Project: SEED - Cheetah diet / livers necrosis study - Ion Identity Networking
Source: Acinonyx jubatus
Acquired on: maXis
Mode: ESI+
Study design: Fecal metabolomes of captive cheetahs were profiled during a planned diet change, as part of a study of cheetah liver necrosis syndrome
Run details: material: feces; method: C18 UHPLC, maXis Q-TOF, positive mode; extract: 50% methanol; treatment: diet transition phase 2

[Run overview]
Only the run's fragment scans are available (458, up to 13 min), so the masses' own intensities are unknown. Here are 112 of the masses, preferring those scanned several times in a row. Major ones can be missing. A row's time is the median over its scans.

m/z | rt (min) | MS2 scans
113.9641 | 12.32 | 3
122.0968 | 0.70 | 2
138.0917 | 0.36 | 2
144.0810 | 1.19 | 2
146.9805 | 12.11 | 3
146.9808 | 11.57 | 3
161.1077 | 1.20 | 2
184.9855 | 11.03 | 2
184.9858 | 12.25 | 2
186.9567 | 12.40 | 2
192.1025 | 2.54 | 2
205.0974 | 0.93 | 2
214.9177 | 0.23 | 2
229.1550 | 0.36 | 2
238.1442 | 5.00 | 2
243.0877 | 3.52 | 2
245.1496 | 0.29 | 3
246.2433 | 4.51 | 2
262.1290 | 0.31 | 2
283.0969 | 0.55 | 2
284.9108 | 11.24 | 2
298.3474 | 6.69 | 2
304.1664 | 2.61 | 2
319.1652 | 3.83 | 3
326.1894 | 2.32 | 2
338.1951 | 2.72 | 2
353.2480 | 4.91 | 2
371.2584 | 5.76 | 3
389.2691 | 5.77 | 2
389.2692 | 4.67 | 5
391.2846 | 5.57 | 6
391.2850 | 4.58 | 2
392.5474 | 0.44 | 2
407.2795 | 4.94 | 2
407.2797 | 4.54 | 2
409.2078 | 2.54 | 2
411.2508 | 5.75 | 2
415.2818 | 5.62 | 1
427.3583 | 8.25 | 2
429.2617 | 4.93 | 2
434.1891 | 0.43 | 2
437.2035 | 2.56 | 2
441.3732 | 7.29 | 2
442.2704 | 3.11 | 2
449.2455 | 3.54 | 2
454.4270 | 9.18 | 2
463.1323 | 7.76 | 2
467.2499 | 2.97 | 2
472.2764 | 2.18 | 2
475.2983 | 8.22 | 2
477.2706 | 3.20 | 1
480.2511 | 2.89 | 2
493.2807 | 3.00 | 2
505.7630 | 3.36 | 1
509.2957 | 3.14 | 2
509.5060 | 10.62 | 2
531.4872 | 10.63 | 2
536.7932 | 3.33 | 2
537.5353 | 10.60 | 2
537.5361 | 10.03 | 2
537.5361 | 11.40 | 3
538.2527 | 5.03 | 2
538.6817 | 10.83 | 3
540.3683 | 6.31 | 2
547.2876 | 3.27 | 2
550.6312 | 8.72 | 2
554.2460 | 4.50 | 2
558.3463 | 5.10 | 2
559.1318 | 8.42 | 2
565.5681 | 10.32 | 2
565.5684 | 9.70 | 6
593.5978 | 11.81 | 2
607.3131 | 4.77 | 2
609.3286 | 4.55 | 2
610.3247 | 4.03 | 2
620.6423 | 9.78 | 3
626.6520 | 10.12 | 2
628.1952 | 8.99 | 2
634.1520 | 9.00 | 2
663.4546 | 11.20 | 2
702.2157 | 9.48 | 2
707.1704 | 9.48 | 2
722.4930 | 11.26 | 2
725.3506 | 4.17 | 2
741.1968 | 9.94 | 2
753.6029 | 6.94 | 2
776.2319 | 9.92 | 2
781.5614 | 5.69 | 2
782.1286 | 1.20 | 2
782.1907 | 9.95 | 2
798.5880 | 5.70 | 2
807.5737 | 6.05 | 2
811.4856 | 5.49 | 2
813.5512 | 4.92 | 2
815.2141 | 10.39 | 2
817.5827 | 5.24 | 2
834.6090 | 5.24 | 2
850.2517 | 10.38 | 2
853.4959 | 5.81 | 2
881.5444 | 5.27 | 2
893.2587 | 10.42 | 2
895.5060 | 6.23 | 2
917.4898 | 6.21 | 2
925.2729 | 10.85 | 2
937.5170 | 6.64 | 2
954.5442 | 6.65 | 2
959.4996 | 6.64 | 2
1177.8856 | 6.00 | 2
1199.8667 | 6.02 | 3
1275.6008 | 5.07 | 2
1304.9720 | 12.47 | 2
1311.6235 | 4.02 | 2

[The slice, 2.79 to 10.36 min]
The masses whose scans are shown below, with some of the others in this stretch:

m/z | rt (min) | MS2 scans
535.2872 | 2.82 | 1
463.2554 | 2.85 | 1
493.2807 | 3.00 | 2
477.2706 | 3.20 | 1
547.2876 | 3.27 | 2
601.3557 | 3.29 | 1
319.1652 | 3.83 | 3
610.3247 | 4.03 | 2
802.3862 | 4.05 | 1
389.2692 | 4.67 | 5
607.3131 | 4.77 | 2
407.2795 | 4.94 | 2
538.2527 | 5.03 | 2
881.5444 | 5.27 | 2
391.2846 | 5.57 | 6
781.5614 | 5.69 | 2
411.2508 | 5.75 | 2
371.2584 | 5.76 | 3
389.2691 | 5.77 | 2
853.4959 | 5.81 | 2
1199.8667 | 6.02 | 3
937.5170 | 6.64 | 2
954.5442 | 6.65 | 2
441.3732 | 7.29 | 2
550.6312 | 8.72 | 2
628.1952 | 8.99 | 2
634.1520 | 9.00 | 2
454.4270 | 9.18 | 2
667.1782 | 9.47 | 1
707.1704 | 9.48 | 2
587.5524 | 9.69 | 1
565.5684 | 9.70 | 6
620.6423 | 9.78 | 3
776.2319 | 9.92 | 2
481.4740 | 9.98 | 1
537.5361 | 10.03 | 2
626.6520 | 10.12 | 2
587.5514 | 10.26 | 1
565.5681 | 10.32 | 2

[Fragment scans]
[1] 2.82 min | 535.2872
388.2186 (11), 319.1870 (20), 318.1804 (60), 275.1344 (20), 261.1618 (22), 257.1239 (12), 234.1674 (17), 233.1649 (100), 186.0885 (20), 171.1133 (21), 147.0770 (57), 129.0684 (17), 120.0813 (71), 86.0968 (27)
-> C25H39N6O7+; most likely C25H38N6O7 as [M+H]+. No structure assigned. Estimated probability 0.97. Class: Polypeptides.
Assigned peaks:
86.0968 C5H12N+
120.0813 C8H10N+
147.0770 C5H11N2O3+
171.1133 C8H15N2O2+
186.0885 C7H12N3O3+
233.1649 C14H21N2O+
319.1870 C14H27N2O6+
388.2186 C16H30N5O6+

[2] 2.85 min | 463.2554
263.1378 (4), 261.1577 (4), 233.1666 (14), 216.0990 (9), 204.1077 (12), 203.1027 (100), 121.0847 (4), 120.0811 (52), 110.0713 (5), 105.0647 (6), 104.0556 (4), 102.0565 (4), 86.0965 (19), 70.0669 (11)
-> C23H35N4O6+; most likely C23H34N4O6 as [M+H]+. No structure assigned. Estimated probability 0.98. Class: Polypeptides.
Possible structures for C23H34N4O6 [M+H]+ (probability):
CCC(C)C(NC(=O)C(N)Cc1ccccc1)C(=O)N1CCCC1C(=O)NC(CO)C(=O)O (in silico) 7%
CC(C)CC(NC(=O)C(N)Cc1ccccc1)C(=O)N1CCCC1C(=O)NC(CO)C(=O)O (in silico) 3%
other 90%
Assigned peaks:
86.0965 C5H12N+
110.0713 C5H8N3+
120.0811 C8H10N+
203.1027 C8H15N2O4+
216.0990 C8H14N3O4+

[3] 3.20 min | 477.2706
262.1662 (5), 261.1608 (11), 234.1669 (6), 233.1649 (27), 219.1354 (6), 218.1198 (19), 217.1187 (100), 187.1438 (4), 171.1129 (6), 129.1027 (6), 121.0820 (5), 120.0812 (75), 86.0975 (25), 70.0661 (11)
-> C24H37N4O6+; most likely C24H36N4O6 as [M+H]+. No structure assigned. Estimated probability 0.96. Class: Polypeptides.
Possible structures for C24H36N4O6 [M+H]+ (probability):
CCC(C)C(NC(=O)C(N)Cc1ccccc1)C(=O)N1CCCC1C(=O)NC(C(=O)O)C(C)O (in silico) 4%
CC(C)CC(NC(=O)C(N)Cc1ccccc1)C(=O)N1CCCC1C(=O)NC(C(=O)O)C(C)O (in silico) 4%
CC(C)CC(N)C(=O)NC(Cc1ccccc1)C(=O)N1CCCC1C(=O)NC(C(=O)O)C(C)O (in silico) 3%
other 89%
Assigned peaks:
70.0661 C4H8N+
86.0975 C5H12N+
120.0812 C8H10N+
129.1027 C6H13N2O+
171.1129 C8H15N2O2+
217.1187 C9H17N2O4+
219.1354 C9H19N2O4+
233.1649 C14H21N2O+
261.1608 C15H21N2O2+

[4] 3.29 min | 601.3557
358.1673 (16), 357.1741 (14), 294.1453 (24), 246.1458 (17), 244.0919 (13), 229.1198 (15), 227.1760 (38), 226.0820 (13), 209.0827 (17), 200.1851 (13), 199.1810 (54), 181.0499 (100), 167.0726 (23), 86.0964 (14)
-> C27H49N6O9+; most likely C27H48N6O9 as [M+H]+. No structure assigned. Estimated probability 0.96.
Assigned peaks:
86.0964 C5H12N+
167.0726 C12H9N+•
181.0499 C9H9O4+
199.1810 C11H23N2O+
209.0827 C12H9N4+
226.0820 C9H12N3O4+
227.1760 C12H23N2O2+
244.0919 C7H12N6O4+•
246.1458 C10H20N3O4+
294.1453 C14H20N3O4+
357.1741 C10H25N6O8+

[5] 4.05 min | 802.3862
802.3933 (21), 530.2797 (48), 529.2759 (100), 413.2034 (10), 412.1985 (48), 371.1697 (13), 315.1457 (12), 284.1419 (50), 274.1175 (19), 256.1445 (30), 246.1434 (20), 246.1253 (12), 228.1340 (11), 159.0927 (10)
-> C40H52N9O9+; most likely C40H51N9O9 as [M+H]+. No structure assigned. Estimated probability 0.92. Class: Carboxylic acids and derivatives.
Possible structures for C40H51N9O9 [M+H]+ (probability):
CC(C)C(NC(=O)C(CCC(N)=O)NC(=O)C(Cc1c[nH]c2ccccc12)NC(=O)C1CCCN1C(=O)C(Cc1c[nH]c2ccccc12)NC(=O)C(N)CO)C(=O)O (in silico) 18%
other 82%
Assigned peaks:
159.0927 C10H11N2+
228.1340 C10H18N3O3+
246.1253 C13H16N3O2+
256.1445 C15H18N3O+
274.1175 C10H12N9O+
284.1419 C18H20O3+•
802.3933 C40H52N9O9+ precursor

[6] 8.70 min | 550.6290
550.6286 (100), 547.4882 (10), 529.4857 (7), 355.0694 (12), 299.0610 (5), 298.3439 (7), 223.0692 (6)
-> Reads as siloxane background ion. Estimated probability 0.95.

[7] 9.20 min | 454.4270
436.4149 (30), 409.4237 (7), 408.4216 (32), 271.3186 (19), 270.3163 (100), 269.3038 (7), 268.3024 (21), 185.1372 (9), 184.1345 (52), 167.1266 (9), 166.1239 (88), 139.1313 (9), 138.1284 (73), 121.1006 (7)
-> [M+H]+ of C28H55NO3; a weak lead is 10-(octadecylamino)-10-oxodecanoic acid, CCCCCCCCCCCCCCCCCCNC(=O)CCCCCCCCC(=O)O or something close to it. Estimated probability 0.69. Class: Fatty Acyls.
Assigned peaks:
121.1006 C9H13+
138.1284 C9H16N+
166.1239 C10H16NO+
184.1345 C10H18NO2+
270.3163 C18H40N+
408.4216 C27H54NO+ (CH2O2 lost)
436.4149 C28H54NO2+ (H2O lost)

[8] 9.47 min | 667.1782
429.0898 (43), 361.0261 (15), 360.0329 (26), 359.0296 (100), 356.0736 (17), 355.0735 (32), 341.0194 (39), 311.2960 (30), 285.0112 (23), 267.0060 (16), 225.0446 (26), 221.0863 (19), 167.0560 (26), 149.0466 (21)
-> Reads as siloxane background ion. Estimated probability 0.95.

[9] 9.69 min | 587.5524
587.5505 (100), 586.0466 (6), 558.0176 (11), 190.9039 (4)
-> Reads as inorganic or metal-containing ion. A better scan would help confirm this. Estimated probability 0.78.

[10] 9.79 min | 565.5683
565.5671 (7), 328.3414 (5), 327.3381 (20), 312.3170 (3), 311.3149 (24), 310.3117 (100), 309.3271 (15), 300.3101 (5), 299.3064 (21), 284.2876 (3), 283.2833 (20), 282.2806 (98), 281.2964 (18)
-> [M+H]+ of C36H72N2O2; probably N-[2-(hexadecanoylamino)ethyl]octadecanamide, CCCCCCCCCCCCCCCCCC(=O)NCCNC(=O)CCCCCCCCCCCCCCC or a near isomer. Estimated probability 0.73. Class: Fatty Acyls.
Assigned peaks:
281.2964 C18H37N2+
282.2806 C18H36NO+
299.3064 C18H39N2O+
309.3271 C20H41N2+
310.3117 C20H40NO+
327.3381 C20H43N2O+
565.5671 C36H73N2O2+ precursor

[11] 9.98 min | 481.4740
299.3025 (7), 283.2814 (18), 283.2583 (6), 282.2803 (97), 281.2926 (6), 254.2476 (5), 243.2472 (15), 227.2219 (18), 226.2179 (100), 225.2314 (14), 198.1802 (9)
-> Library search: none. Ranked ion formulas (unconfirmed): C30H61N2O2+, score 0.42.

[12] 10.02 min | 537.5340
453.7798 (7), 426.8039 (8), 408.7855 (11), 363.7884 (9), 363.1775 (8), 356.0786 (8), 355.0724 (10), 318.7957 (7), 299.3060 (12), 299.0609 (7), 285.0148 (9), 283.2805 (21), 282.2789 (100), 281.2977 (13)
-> [M+H]+ of C34H68N2O2; a weak lead is N-[2-(hexadecanoylamino)ethyl]hexadecanamide, CCCCCCCCCCCCCCCC(=O)NCCNC(=O)CCCCCCCCCCCCCCC or something close to it. Estimated probability 0.62. Class: Fatty Acyls.
Assigned peaks:
282.2789 C18H36NO+
299.3060 C18H39N2O+

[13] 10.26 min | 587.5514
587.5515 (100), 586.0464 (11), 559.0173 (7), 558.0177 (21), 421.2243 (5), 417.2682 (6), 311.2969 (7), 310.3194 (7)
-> The ion is C36H72N2NaO2+. Another ion of the same compound would help confirm this.

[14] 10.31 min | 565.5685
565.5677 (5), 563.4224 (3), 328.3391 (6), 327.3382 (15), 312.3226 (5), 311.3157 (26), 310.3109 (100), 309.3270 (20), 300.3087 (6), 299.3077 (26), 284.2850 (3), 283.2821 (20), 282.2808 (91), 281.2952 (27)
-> [M+H]+ of C36H72N2O2; probably N-[2-(hexadecanoylamino)ethyl]octadecanamide, CCCCCCCCCCCCCCCCCC(=O)NCCNC(=O)CCCCCCCCCCCCCCC or a near isomer. Estimated probability 0.73. Class: Fatty Acyls.
Assigned peaks:
281.2952 C18H37N2+
282.2808 C18H36NO+
299.3077 C18H39N2O+
309.3270 C20H41N2+
310.3109 C20H40NO+
327.3382 C20H43N2O+
565.5677 C36H73N2O2+ precursor

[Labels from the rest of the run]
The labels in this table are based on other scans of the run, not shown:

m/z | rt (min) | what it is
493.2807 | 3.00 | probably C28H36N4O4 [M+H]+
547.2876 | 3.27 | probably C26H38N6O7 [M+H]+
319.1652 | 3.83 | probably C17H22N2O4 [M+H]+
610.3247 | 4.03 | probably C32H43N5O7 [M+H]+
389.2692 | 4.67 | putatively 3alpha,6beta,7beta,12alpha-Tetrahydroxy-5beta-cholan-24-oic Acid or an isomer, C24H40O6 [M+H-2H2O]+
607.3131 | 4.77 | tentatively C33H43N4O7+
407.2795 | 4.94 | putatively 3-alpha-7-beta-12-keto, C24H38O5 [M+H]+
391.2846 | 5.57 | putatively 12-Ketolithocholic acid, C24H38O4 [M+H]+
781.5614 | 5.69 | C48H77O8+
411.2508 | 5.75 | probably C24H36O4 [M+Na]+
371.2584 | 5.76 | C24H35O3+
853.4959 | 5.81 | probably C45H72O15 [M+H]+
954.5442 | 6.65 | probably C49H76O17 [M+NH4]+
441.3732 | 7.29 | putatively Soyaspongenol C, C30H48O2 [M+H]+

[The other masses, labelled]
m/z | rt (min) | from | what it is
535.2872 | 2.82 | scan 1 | probably C25H38N6O7 [M+H]+
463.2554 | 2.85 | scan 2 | probably C23H34N4O6 [M+H]+
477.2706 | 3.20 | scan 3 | probably C24H36N4O6 [M+H]+
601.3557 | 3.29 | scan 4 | probably C27H48N6O9 [M+H]+
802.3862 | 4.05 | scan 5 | probably C40H51N9O9 [M+H]+
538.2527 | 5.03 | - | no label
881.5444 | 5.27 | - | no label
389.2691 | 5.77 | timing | probably [M+H]+ of the molecule that gives 411.2508 (C24H36O4)
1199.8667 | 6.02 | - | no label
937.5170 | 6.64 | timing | probably [M+H]+ of the molecule that gives 954.5442 (C49H76O17)
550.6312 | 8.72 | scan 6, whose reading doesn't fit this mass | no label
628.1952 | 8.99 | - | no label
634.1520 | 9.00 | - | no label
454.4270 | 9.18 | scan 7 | tentatively 10-(octadecylamino)-10-oxodecanoic acid or an isomer, C28H55NO3 [M+H]+, usually a lab contaminant
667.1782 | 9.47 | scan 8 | probably a siloxane background ion
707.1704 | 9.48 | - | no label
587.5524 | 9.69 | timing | probably [M+Na]+ of the molecule that gives 565.5684 (likely N-[2-(hexadecanoylamino)ethyl]octadecanamide or an isomer), usually a lab contaminant
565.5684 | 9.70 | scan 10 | likely N-[2-(hexadecanoylamino)ethyl]octadecanamide or an isomer, C36H72N2O2 [M+H]+, usually a lab contaminant
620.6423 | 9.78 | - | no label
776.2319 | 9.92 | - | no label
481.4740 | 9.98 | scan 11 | no label
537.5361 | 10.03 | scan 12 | tentatively N-[2-(hexadecanoylamino)ethyl]hexadecanamide or an isomer, C34H68N2O2 [M+H]+, usually a lab contaminant
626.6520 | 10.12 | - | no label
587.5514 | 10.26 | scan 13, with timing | probably [M+Na]+ of the molecule that gives 565.5681 (likely N-[2-(hexadecanoylamino)ethyl]octadecanamide or an isomer), usually a lab contaminant
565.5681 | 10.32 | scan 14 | likely N-[2-(hexadecanoylamino)ethyl]octadecanamide or an isomer, C36H72N2O2 [M+H]+, usually a lab contaminant

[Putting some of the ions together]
- At 5.75 min, 2 masses probably come from one molecule, C24H36O4: 411.2508 [M+Na]+ and 389.2691 [M+H]+.
- At 6.65 min, 2 masses probably come from one molecule, C49H76O17: 954.5442 [M+NH4]+ and 937.5170 [M+H]+.
- At 9.70 min, 2 masses probably come from one molecule, likely N-[2-(hexadecanoylamino)ethyl]octadecanamide or an isomer (C36H72N2O2), usually a lab contaminant: 565.5684 [M+H]+ and 587.5524 [M+Na]+.
- At 10.32 min, 2 masses probably come from one molecule, likely N-[2-(hexadecanoylamino)ethyl]octadecanamide or an isomer (C36H72N2O2), usually a lab contaminant: 565.5681 [M+H]+ and 587.5514 [M+Na]+.